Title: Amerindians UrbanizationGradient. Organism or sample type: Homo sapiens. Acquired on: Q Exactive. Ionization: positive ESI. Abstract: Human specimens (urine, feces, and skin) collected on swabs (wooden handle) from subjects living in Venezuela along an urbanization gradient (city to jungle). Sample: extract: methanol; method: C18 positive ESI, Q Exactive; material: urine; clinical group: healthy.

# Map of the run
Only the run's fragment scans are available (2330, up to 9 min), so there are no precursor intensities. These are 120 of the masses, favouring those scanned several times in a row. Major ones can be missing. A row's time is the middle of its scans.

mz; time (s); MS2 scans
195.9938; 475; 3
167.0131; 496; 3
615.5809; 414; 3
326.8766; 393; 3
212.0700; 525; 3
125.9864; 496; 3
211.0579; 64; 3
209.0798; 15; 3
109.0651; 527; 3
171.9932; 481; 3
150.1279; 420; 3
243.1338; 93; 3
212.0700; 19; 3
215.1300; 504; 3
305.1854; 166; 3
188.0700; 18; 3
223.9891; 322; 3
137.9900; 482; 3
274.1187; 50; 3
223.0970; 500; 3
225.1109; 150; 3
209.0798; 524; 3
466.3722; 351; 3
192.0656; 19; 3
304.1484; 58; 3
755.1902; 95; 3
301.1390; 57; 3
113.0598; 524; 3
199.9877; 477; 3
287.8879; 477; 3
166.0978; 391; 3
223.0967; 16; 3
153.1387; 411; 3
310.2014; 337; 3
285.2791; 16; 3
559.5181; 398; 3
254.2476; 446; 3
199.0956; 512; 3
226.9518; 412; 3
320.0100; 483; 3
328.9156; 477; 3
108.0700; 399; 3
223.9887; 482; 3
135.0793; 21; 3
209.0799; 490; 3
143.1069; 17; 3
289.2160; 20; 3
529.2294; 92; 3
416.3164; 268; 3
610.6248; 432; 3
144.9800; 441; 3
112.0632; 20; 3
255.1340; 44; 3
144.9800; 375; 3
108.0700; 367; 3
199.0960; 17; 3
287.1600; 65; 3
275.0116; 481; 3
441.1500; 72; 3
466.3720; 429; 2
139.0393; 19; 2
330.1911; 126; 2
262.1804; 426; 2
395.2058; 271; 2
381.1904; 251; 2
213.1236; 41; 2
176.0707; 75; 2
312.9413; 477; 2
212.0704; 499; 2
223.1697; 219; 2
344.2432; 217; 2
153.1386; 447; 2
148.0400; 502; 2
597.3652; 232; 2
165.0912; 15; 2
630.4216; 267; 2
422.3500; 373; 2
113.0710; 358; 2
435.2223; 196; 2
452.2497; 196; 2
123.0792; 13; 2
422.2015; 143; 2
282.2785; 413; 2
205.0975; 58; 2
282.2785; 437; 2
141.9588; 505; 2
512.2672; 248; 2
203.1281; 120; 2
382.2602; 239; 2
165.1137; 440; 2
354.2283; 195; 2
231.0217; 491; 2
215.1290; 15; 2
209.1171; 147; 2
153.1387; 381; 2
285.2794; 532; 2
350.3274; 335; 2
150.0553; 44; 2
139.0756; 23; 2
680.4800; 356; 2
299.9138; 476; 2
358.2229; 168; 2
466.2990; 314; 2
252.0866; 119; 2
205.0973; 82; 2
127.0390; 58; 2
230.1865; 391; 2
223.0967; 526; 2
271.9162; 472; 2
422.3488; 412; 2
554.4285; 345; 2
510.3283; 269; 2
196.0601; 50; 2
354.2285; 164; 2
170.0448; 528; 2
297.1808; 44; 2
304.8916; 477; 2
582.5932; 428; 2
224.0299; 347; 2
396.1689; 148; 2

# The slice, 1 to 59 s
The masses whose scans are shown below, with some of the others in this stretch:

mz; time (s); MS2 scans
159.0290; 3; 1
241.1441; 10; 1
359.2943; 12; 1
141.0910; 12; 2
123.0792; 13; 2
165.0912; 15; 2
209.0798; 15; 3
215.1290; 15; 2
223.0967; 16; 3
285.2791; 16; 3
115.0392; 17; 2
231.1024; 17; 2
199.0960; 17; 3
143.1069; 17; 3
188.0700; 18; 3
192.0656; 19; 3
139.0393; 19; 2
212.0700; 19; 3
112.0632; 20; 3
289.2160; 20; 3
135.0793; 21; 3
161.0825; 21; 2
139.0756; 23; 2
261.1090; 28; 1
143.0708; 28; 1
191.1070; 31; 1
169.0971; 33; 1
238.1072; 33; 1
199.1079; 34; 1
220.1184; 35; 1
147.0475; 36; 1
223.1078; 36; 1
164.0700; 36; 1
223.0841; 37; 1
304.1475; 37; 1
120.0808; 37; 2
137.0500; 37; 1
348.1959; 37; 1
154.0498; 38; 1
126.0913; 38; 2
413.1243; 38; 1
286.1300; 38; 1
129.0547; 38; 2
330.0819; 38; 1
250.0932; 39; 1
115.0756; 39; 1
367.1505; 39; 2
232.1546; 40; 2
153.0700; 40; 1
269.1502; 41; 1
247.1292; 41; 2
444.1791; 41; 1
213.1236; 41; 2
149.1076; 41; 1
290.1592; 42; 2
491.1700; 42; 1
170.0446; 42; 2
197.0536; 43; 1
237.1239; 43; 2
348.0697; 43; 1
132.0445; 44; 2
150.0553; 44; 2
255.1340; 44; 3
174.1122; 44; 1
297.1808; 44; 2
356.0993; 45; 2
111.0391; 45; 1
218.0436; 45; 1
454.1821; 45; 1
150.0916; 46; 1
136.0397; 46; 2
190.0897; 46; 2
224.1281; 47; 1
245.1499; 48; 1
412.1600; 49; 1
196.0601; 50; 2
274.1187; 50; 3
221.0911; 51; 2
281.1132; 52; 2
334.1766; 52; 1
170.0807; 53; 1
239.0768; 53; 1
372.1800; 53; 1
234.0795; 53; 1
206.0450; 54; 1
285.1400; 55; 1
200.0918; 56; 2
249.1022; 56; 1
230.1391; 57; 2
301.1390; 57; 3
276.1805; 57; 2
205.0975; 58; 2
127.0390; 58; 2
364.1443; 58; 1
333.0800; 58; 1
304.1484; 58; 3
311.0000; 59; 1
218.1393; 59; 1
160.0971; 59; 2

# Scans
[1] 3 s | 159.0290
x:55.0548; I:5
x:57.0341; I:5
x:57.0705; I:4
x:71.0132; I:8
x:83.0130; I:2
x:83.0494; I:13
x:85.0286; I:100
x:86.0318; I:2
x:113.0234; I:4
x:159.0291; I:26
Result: Ion formula C6H7O5+; adduct and structure open.
Peaks:
57.0341: C3H5O+ (C3H2O4 lost)
71.0132: C3H3O2+ (C3H4O3 lost)
85.0286: C4H5O2+ (C2H2O3 lost)
113.0234: C5H5O3+ (CH2O2 lost)
159.0291: C6H7O5+ (precursor)

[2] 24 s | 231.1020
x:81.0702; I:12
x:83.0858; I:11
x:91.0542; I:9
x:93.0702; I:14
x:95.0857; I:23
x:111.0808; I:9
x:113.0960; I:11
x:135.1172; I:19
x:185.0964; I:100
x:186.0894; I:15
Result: C14H15O3+; most likely C14H14O3 as [M+H]+. No structure assigned.
Peaks:
81.0702: C6H9+ (C8H6O3 lost)
83.0858: C6H11+ (C8H4O3 lost)
91.0542: C7H7+ (C7H8O3 lost)
93.0702: C7H9+ (C7H6O3 lost)
95.0857: C7H11+ (C7H4O3 lost)
111.0808: C7H11O+ (C7H4O2 lost)
185.0964: C13H13O+ (CH2O2 lost)

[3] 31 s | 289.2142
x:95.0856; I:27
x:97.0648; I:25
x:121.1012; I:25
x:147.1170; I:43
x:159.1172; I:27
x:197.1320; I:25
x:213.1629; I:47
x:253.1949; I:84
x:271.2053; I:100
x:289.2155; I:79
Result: Small ions: 121.1012 C9H13+, 97.0648 C6H9O+, 95.0856 C7H11+. No formula scored well. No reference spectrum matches.

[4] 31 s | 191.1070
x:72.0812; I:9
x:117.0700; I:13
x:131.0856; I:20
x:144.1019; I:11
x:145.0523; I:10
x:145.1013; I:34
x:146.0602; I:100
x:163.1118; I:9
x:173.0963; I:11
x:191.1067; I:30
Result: Ion formula C12H15O2+; adduct and structure open. Much of the strong signal is not assigned to this ion.

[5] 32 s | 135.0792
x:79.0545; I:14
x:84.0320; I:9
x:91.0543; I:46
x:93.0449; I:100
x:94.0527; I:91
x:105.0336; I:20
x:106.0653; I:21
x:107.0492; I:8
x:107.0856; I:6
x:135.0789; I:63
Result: Small ions: 107.0856 C8H11+, 107.0492 C7H7O+, 106.0653 C7H8N+, 93.0449 C5H5N2+, 91.0543 C7H7+, 79.0545 C6H7+. Possible markers: 91.0543 (benzyl or tropylium). No formula scored well. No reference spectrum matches.

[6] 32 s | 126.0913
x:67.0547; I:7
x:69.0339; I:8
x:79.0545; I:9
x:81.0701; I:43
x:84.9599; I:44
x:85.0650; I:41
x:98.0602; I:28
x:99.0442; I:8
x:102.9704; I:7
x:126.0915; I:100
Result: Ion formula C7H12NO+; adduct and structure open. Possibly formed in the source.
Peaks:
67.0547: C5H7+ (C2H5NO lost)
69.0339: C4H5O+ (C3H7N lost)
79.0545: C6H7+ (CH5NO lost)
81.0701: C6H9+ (CH3NO lost)
85.0650: C5H9O+ (C2H3N lost)
98.0602: C5H8NO+ (C2H4 lost)
126.0915: C7H12NO+ (precursor)

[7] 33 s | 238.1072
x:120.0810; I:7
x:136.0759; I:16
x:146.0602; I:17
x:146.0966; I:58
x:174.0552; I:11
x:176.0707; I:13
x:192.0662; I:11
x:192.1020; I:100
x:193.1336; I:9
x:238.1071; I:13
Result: C12H16NO4+; most likely C12H15NO4 as [M+H]+. No structure assigned. Class: Carboxylic acids and derivatives.
Peaks:
120.0810: C8H10N+ (C4H6O4 lost)
136.0759: C8H10NO+ (C4H6O3 lost)
146.0602: C9H8NO+ (C3H8O3 lost)
146.0966: C10H12N+ (C2H4O4 lost)
174.0552: C10H8NO2+
176.0707: C10H10NO2+ (C2H6O2 lost)
192.0662: C10H10NO3+ (C2H6O lost)
192.1020: C11H14NO2+ (CH2O2 lost)
238.1071: C12H16NO4+ (precursor)

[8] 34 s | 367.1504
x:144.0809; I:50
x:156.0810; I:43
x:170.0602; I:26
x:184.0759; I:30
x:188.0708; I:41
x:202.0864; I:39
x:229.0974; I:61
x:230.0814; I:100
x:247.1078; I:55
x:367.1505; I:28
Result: Candidate ion formulas, none certain: C17H23N2O7+, score 0.92. If right, neutral C17H22N2O7, [M+H]+. Assuming C17H23N2O7+: fragments: 247.1078 C13H15N2O3+, 230.0814 C13H12NO3+, 229.0974 C13H13N2O2+, 202.0864 C12H12NO2+, 188.0708 C11H10NO2+, 184.0759 C12H10NO+, 170.0602 C11H8NO+, 156.0810 C11H10N+, 144.0809 C10H10N+. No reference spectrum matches.

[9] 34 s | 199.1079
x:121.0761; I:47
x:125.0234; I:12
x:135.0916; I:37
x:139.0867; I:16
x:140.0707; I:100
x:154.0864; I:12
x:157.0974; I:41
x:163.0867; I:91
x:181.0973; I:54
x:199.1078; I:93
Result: C9H15N2O3+; most likely C9H14N2O3 as [M+H]+. No structure assigned.
Candidates for C9H14N2O3 [M+H]+, with the chance of each:
2-Methyl-3-(2',3',4'-trihydroxybutyl)pyrazine, Cc1nccnc1CC(O)C(O)CO: 26%
4-(6-methylpyrazin-2-yl)butane-1,2,3-triol, Cc1cncc(CC(O)C(O)CO)n1: 13%
other: 61%
Peaks:
121.0761: C7H9N2+ (C2H6O3 lost)
125.0234: C6H5O3+ (C3H10N2 lost)
135.0916: C8H11N2+ (CH2O2 + H2O lost)
139.0867: C7H11N2O+ (C2H4O2 lost)
140.0707: C7H10NO2+ (C2H5NO lost)
154.0864: C8H12NO2+ (CH3NO lost)
157.0974: C7H13N2O2+ (C2H2O lost)
163.0867: C9H11N2O+ (2 H2O lost)
181.0973: C9H13N2O2+ (H2O lost)
199.1078: C9H15N2O3+ (precursor)

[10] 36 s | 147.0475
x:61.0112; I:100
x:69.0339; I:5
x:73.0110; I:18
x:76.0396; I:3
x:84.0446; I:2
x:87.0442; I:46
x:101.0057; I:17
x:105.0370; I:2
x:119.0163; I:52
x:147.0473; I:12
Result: Tentative composition C6H11O2S+.
Peaks:
61.0112: C2H5S+ (C4H6O2 lost)
69.0339: C4H5O+ (C2H6OS lost)
73.0110: C3H5S+ (C3H6O2 lost)
87.0442: C4H7O2+ (C2H4S lost)
101.0057: C4H5OS+ (C2H6O lost)
119.0163: C4H7O2S+ (C2H4 lost)
147.0473: C6H11O2S+ (precursor)

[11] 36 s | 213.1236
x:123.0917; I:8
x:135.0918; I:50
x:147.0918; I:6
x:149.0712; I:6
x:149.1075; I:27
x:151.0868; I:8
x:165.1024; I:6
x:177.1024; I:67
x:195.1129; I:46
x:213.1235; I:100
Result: C10H17N2O3+; most likely C10H16N2O3 as [M+H]+. No structure assigned.
Candidates for C10H16N2O3 [M+H]+, with the chance of each:
Cc1cnc(C)c(CC(O)C(O)CO)n1 (in silico): 8%
4-(5,6-dimethylpyrazin-2-yl)butane-1,2,3-triol, Cc1ncc(CC(O)C(O)CO)nc1C: 7%
Cc1cnc(CC(O)C(O)CO)c(C)n1 (in silico): 4%
other: 81%
Peaks:
123.0917: C7H11N2+ (C3H6O3 lost)
135.0918: C8H11N2+ (C2H6O3 lost)
147.0918: C9H11N2+
149.0712: C8H9N2O+
149.1075: C9H13N2+ (CH2O2 + H2O lost)
151.0868: C8H11N2O+ (C2H6O2 lost)
165.1024: C9H13N2O+ (CH4O2 lost)
177.1024: C10H13N2O+ (2 H2O lost)
195.1129: C10H15N2O2+ (H2O lost)
213.1235: C10H17N2O3+ (precursor)

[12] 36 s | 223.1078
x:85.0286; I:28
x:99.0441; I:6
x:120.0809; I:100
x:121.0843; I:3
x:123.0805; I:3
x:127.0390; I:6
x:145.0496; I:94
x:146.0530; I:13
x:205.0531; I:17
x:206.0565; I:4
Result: C11H15N2O3+; most likely C11H14N2O3 as [M+H]+. No structure assigned. A better scan would help confirm this.
Peaks:
85.0286: C4H5O2+ (C7H10N2O lost)
99.0441: C5H7O2+ (C6H8N2O lost)
120.0809: C8H10N+ (C3H5NO3 lost)
127.0390: C6H7O3+ (C5H8N2 lost)

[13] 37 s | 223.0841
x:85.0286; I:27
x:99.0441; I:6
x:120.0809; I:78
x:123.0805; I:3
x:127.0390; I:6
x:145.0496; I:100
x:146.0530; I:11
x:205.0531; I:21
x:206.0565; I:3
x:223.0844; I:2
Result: Small ions: 120.0809 C8H10N+, 99.0441 C5H7O2+, 85.0286 C4H5O2+. Possible markers: 120.0809 (phenylalanine immonium). Candidate ion formulas, none certain: C7H16N2O4P+, score 0.10. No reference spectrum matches.

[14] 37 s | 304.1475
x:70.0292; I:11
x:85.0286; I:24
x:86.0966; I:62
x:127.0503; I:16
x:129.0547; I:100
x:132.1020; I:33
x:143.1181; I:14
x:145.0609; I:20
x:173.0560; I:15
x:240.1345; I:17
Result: Small ions: 143.1181 C7H15N2O+, 132.1020 C6H14NO2+, 86.0966 C5H12N+, 85.0286 C4H5O2+, 70.0292 C3H4NO+. Possible markers: 86.0966 (leucine or isoleucine immonium). No formula scored well. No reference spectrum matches.

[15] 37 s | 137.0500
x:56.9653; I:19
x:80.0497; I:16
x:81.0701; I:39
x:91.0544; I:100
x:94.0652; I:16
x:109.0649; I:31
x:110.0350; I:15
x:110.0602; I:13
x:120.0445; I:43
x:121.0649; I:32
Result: No formula scored well. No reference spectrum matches.

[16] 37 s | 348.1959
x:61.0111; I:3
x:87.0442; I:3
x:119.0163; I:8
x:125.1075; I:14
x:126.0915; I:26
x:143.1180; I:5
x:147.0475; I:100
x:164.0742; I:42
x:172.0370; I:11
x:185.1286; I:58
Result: Candidate ion formulas, none certain: C15H30N3O4S+, score 0.54. If right, neutral C15H29N3O4S, [M+H]+. Assuming C15H30N3O4S+: fragment formulas: 185.1286 C9H17N2O2+, 164.0742 C6H14NO2S+, 147.0475 C6H11O2S+, 143.1180 C7H15N2O+, 126.0915 C7H12NO+, 125.1075 C7H13N2+, 119.0163 C4H7O2S+. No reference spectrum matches.

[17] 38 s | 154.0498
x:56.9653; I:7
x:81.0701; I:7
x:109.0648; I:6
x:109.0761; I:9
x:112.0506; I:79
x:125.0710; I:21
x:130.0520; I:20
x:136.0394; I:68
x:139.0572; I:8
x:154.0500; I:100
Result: C7H8NO3+; most likely C7H7NO3 as [M+H]+. No structure assigned.

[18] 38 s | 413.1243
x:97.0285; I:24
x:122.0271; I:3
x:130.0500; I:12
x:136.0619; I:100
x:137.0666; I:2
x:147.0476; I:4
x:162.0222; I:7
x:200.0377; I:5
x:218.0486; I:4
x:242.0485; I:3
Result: C15H21N6O6S+; most likely C15H20N6O6S as [M+H]+. No structure assigned. Class: 5'-deoxyribonucleosides.
Candidates for C15H20N6O6S [M+H]+, with the chance of each:
CC(=O)NC(CSCC1OC(n2cnc3c(N)ncnc32)C(O)C1O)C(=O)O (in silico): 22%
other: 78%
Peaks:
97.0285: C5H5O2+
130.0500: C5H8NO3+
136.0619: C5H6N5+
162.0222: C5H8NO3S+
200.0377: C8H10NO3S+
218.0486: C8H12NO4S+ (C7H9N5O2 lost)

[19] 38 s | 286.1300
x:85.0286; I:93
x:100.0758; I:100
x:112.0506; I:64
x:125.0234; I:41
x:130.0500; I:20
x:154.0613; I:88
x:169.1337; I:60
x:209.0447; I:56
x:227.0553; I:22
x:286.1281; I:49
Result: C13H20NO6+; most likely C13H19NO6 as [M+H]+. No structure assigned. A better scan would help confirm this.
Candidates for C13H19NO6 [M+H]+, with the chance of each:
5-hydroxymethyl-2-furoylcarnitine, C[N+](C)(C)CC(CC(=O)[O-])OC(=O)c1ccc(CO)o1: 41%
C=C(C(=C)C(=O)OC(CC(=O)[O-])C[N+](C)(C)C)C(=O)O: 5%
other: 54%
Peaks:
85.0286: C4H5O2+
100.0758: C5H10NO+ (C8H10O5 lost)
125.0234: C6H5O3+ (C7H15NO3 lost)
130.0500: C5H8NO3+ (C8H12O3 lost)
209.0447: C10H9O5+
227.0553: C10H11O6+ (C3H9N lost)
286.1281: C13H20NO6+ (precursor)

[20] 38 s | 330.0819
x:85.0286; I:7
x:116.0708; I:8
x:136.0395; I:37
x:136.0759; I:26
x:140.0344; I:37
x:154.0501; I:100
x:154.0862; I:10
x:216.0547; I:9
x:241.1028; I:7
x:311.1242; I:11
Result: Losses from the precursor: C6H8O6 to 154.0501. Small ions: 154.0501 C7H8NO3+, 140.0344 C6H6NO3+, 136.0759 C8H10NO+, 116.0708 C5H10NO2+, 85.0286 C4H5O2+. Possible markers: 136.0759 (tyrosine immonium). No formula scored well. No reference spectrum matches.

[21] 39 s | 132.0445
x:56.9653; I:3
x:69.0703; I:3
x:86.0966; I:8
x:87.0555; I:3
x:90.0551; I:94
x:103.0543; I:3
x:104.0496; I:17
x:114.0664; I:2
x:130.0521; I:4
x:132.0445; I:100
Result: Tentative composition C8H6NO+. Possibly formed in the source.

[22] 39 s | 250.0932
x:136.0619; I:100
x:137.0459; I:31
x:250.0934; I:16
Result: Ion formula C10H12N5O3+; adduct and structure open.
Candidates for C10H11N5O3 [M+H]+, with the chance of each:
Nc1ncnc2c1ncn2C1OC(CO)C2OC21: 7%
Nc1ncnc2c1ncn2C1OC(CO)C=C1O: 6%
2-(6-aminopurin-9-yl)-5-methylideneoxolane-3,4-diol, C=C1OC(n2cnc3c(N)ncnc32)C(O)C1O: 4%
other: 83%
Peaks:
136.0619: C5H6N5+ (C5H6O3 lost)
137.0459: C5H5N4O+ (C5H7NO2 lost)
250.0934: C10H12N5O3+ (precursor)

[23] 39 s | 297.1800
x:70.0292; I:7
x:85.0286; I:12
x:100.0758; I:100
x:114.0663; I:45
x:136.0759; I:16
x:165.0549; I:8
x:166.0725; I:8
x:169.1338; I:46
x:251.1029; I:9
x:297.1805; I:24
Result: Tentative composition C15H25N2O4+.
Peaks:
70.0292: C3H4NO+
85.0286: C4H5O2+
100.0758: C5H10NO+ (C10H15NO3 lost)
136.0759: C8H10NO+ (C7H15NO3 lost)
165.0549: C9H9O3+ (C6H16N2O lost)
169.1338: C9H17N2O+ (C6H8O3 lost)
297.1805: C15H25N2O4+ (precursor)

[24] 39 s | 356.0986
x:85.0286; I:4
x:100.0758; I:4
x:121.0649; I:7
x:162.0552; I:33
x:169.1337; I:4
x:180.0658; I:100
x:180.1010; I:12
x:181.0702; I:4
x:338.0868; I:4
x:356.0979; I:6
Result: C15H18NO9+; most likely C15H17NO9 as [M+H]+. No structure assigned. Class: Organooxygen compounds.
Peaks:
85.0286: C4H5O2+
100.0758: C5H10NO+
121.0649: C8H9O+
162.0552: C9H8NO2+ (C6H10O7 lost)
180.0658: C9H10NO3+ (C6H8O6 lost)
356.0979: C15H18NO9+ (precursor)

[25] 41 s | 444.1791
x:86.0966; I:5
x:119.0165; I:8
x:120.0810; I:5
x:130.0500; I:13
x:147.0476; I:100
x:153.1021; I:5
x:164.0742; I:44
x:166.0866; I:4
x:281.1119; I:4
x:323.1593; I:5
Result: Small ions: 130.0500 C5H8NO3+, 86.0966 C5H12N+. Candidate ion formulas, none certain: C19H30N3O7S+, score 0.09. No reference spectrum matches.

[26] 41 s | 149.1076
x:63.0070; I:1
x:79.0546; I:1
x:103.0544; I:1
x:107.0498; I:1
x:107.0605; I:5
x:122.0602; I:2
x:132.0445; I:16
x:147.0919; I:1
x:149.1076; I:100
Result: Ion formula C9H13N2+; adduct and structure open. A better scan would help confirm this.

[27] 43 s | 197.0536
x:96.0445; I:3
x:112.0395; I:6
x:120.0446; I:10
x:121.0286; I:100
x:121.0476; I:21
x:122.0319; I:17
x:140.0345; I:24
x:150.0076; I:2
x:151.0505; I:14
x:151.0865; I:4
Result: Small ions: 112.0395 C5H6NO2+. No formula scored well. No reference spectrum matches.

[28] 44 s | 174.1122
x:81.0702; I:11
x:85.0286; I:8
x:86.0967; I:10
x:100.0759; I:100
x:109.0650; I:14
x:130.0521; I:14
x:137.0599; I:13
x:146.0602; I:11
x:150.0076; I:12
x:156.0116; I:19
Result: C8H16NO3+; most likely C8H15NO3 as [M+H]+. No structure assigned. A better scan would help confirm this.
Peaks:
81.0702: C6H9+ (C2H7NO3 lost)
85.0286: C4H5O2+ (C4H11NO lost)
86.0967: C5H12N+ (C3H4O3 lost)
100.0759: C5H10NO+ (C3H6O2 lost)
109.0650: C7H9O+

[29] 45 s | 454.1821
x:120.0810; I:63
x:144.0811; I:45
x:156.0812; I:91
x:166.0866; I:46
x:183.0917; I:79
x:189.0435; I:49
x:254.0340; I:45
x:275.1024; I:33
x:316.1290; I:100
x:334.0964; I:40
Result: C20H28N3O9+; most likely C20H27N3O9 as [M+H]+. No structure assigned. A better scan would help confirm this.
Peaks:
120.0810: C8H10N+
144.0811: C10H10N+
156.0812: C11H10N+
166.0866: C9H12NO2+
183.0917: C12H11N2+
275.1024: C14H15N2O4+ (C6H13NO5 lost)
316.1290: C16H18N3O4+ (C4H10O5 lost)
334.0964: C19H14N2O4+•

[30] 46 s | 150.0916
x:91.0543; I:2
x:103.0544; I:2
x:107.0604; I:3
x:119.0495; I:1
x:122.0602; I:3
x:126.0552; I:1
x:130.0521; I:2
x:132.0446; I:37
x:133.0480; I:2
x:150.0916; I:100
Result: Ion formula C9H12NO+; adduct and structure open.

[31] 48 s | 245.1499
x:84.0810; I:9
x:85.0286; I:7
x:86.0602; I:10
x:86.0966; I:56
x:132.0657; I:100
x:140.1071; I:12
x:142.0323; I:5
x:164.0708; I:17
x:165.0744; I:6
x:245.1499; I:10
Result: [M+H]+ of C11H20N2O4; a weak lead is CC(C)CC(N)C(=O)N1CC(O)CC1C(=O)O or something close to it.
Peaks:
84.0810: C5H10N+ (C6H11NO4 lost)
85.0286: C4H5O2+ (C7H16N2O2 lost)
86.0602: C4H8NO+ (C7H13NO3 lost)
86.0966: C5H12N+ (C6H9NO4 lost)
132.0657: C5H10NO3+ (C6H11NO lost)
140.1071: C8H14NO+ (C3H7NO3 lost)
164.0708: C9H10NO2+
245.1499: C11H21N2O4+ (precursor)

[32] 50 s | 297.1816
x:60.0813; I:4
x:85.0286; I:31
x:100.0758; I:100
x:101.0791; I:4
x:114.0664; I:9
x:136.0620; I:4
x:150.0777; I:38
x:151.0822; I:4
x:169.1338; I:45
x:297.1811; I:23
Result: Tentative composition C15H25N2O4+. A better scan would help confirm this.
Peaks:
85.0286: C4H5O2+
100.0758: C5H10NO+ (C10H15NO3 lost)
169.1338: C9H17N2O+ (C6H8O3 lost)
297.1811: C15H25N2O4+ (precursor)

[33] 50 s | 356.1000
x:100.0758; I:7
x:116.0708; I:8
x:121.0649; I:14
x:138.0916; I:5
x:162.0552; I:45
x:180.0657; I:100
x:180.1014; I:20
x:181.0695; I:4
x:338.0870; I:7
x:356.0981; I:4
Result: C15H18NO9+; most likely C15H17NO9 as [M+H]+. No structure assigned. Class: Organooxygen compounds.
Peaks:
100.0758: C5H10NO+
116.0708: C5H10NO2+
121.0649: C8H9O+
138.0916: C8H12NO+
162.0552: C9H8NO2+ (C6H10O7 lost)
180.0657: C9H10NO3+ (C6H8O6 lost)
180.1014: C10H14NO2+ (C5H4O7 lost)
338.0870: C15H16NO8+ (H2O lost)
356.0981: C15H18NO9+ (precursor)

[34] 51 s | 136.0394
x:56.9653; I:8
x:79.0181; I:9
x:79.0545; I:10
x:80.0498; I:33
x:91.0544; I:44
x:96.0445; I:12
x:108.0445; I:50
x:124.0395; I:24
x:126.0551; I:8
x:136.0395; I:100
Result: Ion formula C7H6NO2+; adduct and structure open.
Peaks:
79.0181: C5H3O+ (C2H3NO lost)
80.0498: C5H6N+ (C2O2 lost)
108.0445: C6H6NO+ (CO lost)
136.0395: C7H6NO2+ (precursor)

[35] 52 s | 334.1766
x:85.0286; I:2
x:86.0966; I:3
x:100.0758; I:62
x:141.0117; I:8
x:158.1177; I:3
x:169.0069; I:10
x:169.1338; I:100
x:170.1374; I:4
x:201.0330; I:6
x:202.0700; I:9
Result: C17H24N3O4+; most likely C17H23N3O4 as [M+H]+. No structure assigned. A better scan would help confirm this.
Peaks:
100.0758: C5H10NO+
169.1338: C9H17N2O+ (C8H7NO3 lost)

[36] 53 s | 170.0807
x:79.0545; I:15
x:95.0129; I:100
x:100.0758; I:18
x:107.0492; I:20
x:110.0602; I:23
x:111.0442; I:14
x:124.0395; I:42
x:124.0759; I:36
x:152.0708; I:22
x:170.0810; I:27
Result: C8H12NO3+; most likely C8H11NO3 as [M+H]+. No structure assigned.
Peaks:
79.0545: C6H7+ (C2H5NO3 lost)
95.0129: C5H3O2+ (C3H9NO lost)
100.0758: C5H10NO+ (C3H2O2 lost)
107.0492: C7H7O+ (CH5NO2 lost)
110.0602: C6H8NO+ (C2H4O2 lost)
111.0442: C6H7O2+ (C2H5NO lost)
124.0395: C6H6NO2+ (C2H6O lost)
124.0759: C7H10NO+ (CH2O2 lost)
152.0708: C8H10NO2+ (H2O lost)
170.0810: C8H12NO3+ (precursor)

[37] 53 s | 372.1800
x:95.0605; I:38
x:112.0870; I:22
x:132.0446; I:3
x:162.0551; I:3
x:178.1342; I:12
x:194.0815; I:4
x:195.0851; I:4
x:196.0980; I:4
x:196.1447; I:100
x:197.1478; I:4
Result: Small ions: 112.0870 C5H10N3+, 95.0605 C5H7N2+. No formula scored well. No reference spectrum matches.

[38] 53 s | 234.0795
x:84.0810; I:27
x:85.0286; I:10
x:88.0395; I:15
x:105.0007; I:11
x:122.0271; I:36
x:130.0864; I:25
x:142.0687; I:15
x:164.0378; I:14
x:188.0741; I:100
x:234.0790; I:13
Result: C9H16NO4S+; most likely C9H15NO4S as [M+H]+. No structure assigned. Class: Carboxylic acids and derivatives.
Candidates for C9H15NO4S [M+H]+, with the chance of each:
O=C(O)C(CS)NC1(C(=O)O)CCCC1 (in silico): 14%
other: 86%
Peaks:
84.0810: C5H10N+ (C4H6O4S lost)
85.0286: C4H5O2+ (C5H11NO2S lost)
88.0395: C3H6NO2+ (C6H10O2S lost)
105.0007: C3H5O2S+ (C6H11NO2 lost)
122.0271: C3H8NO2S+ (C6H8O2 lost)
130.0864: C6H12NO2+ (C3H4O2S lost)
142.0687: C7H12NS+ (C2H4O4 lost)
164.0378: C5H10NO3S+ (C4H6O lost)
188.0741: C8H14NO2S+ (CH2O2 lost)
234.0790: C9H16NO4S+ (precursor)

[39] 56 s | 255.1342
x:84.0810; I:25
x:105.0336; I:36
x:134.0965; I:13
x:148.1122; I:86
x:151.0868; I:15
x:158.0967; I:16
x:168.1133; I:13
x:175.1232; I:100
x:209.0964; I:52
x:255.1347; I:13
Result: C12H19N2O4+; most likely C12H18N2O4 as [M+H]+. No structure assigned.
Candidates for C12H18N2O4 [M+H]+, with the chance of each:
pyrraline, NC(CCCCn1c(C=O)ccc1CO)C(=O)O: 24%
other: 76%
Peaks:
84.0810: C5H10N+ (C7H9NO4 lost)
105.0336: C7H5O+ (C5H14N2O3 lost)
134.0965: C9H12N+ (C3H7NO4 lost)
148.1122: C10H14N+ (C2H5NO4 lost)
151.0868: C8H11N2O+ (C4H8O3 lost)
158.0967: C11H12N+
175.1232: C11H15N2+ (CH4O4 lost)
255.1347: C12H19N2O4+ (precursor)

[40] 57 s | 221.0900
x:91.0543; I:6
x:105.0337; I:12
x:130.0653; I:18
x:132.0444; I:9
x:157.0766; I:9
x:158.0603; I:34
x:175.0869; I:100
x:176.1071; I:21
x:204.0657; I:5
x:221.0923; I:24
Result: C11H13N2O3+; most likely C11H12N2O3 as [M+H]+. No structure assigned.
Candidates, with the chance of each:
Oxindolylalanine, NC(CC1C(=O)Nc2ccccc21)C(=O)O as [M+H]+: 10%
2-hydroxy-tryptophan, NC(Cc1c(O)[nH]c2ccccc12)C(=O)O as [M+H]+: 6%
NC(Cc1cccc(CC(=O)NO)c1)C(=O)O as [M+H-H2O]+: 3%
other: 81%
Peaks:
91.0543: C7H7+ (C4H6N2O3 lost)
105.0337: C7H5O+ (C4H8N2O2 lost)
130.0653: C9H8N+ (C2H5NO3 lost)
132.0444: C8H6NO+ (C3H7NO2 lost)
157.0766: C10H9N2+ (CH2O2 + H2O lost)
158.0603: C10H8NO+ (CH5NO2 lost)
175.0869: C10H11N2O+ (CH2O2 lost)
204.0657: C11H10NO3+ (NH3 lost)
221.0923: C11H13N2O3+ (precursor)

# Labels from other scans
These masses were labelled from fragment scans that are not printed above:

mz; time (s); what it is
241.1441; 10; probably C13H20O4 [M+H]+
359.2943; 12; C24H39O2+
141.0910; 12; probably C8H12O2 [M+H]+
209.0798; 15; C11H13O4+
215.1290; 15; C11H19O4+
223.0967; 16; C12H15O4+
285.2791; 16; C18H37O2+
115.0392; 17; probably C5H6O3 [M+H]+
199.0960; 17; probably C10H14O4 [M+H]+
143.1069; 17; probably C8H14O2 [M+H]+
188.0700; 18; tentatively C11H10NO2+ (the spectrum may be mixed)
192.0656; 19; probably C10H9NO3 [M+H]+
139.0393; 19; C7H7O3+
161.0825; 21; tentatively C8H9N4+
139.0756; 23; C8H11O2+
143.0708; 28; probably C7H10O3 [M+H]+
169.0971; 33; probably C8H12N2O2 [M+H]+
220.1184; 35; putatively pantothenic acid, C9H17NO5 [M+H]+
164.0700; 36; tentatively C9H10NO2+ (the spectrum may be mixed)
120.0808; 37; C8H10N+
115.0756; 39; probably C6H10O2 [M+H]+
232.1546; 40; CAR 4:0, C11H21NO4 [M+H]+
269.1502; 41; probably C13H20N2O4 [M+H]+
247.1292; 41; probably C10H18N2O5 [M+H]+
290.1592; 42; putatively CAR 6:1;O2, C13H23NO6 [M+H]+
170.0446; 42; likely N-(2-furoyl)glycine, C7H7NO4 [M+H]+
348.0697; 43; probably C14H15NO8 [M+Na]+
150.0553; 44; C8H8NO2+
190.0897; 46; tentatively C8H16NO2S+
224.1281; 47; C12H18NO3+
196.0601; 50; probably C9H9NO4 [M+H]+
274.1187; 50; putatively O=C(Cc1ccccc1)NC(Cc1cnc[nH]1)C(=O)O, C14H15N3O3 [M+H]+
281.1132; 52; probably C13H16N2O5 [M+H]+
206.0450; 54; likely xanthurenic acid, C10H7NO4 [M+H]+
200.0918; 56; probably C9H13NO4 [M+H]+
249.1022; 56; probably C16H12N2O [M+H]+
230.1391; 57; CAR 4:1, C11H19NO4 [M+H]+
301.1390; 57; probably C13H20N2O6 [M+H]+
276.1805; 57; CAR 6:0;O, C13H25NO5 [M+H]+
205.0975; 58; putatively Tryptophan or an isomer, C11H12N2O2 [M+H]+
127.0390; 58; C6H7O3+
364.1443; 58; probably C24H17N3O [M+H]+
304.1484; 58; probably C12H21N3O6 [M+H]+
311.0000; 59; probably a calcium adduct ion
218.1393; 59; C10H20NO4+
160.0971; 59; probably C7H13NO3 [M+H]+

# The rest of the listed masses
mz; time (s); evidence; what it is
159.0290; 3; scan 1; C6H7O5+
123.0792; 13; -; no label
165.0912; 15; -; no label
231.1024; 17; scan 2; probably C14H14O3 [M+H]+
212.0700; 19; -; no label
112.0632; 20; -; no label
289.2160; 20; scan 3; no label
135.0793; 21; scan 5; no label
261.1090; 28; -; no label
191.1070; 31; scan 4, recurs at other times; probably C12H15O2+ (the spectrum may be mixed) (perhaps background, or a peak's tail)
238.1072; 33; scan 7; probably C12H15NO4 [M+H]+
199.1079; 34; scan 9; probably C9H14N2O3 [M+H]+
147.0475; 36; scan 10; tentatively C6H11O2S+
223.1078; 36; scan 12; probably C11H14N2O3 [M+H]+
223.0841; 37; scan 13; no label
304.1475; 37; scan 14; no label
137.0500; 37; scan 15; no label
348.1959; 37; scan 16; no label
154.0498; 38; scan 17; probably C7H7NO3 [M+H]+
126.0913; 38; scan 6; C7H12NO+
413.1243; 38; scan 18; probably C15H20N6O6S [M+H]+
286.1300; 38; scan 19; probably C13H19NO6 [M+H]+
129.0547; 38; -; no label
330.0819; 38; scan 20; no label
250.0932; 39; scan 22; C10H12N5O3+
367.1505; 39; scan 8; no label
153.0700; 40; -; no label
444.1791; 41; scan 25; no label
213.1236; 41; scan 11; probably C10H16N2O3 [M+H]+
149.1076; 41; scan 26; probably C9H13N2+
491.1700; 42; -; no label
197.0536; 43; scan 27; no label
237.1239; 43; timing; probably [M+H-H2O]+ of the molecule that gives 255.1340 (C12H18N2O4)
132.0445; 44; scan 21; tentatively C8H6NO+
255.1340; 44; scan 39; probably C12H18N2O4 [M+H]+
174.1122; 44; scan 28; probably C8H15NO3 [M+H]+
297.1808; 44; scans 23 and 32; tentatively C15H25N2O4+
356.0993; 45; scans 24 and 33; probably C15H17NO9 [M+H]+
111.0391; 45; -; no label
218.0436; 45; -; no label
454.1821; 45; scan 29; probably C20H27N3O9 [M+H]+
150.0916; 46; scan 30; probably C9H12NO+
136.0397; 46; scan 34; C7H6NO2+
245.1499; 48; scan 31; tentatively CC(C)CC(N)C(=O)N1CC(O)CC1C(=O)O or an isomer, C11H20N2O4 [M+H]+
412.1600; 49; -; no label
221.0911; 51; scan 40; probably C11H12N2O3 [M+H]+
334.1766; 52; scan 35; probably C17H23N3O4 [M+H]+
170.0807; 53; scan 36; probably C8H11NO3 [M+H]+
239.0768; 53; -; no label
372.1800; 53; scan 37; no label
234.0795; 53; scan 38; probably C9H15NO4S [M+H]+
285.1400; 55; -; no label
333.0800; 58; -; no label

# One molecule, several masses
- At 44 s, 2 masses probably come from one molecule, C12H18N2O4: 255.1340 [M+H]+ and 237.1239 [M+H-H2O]+.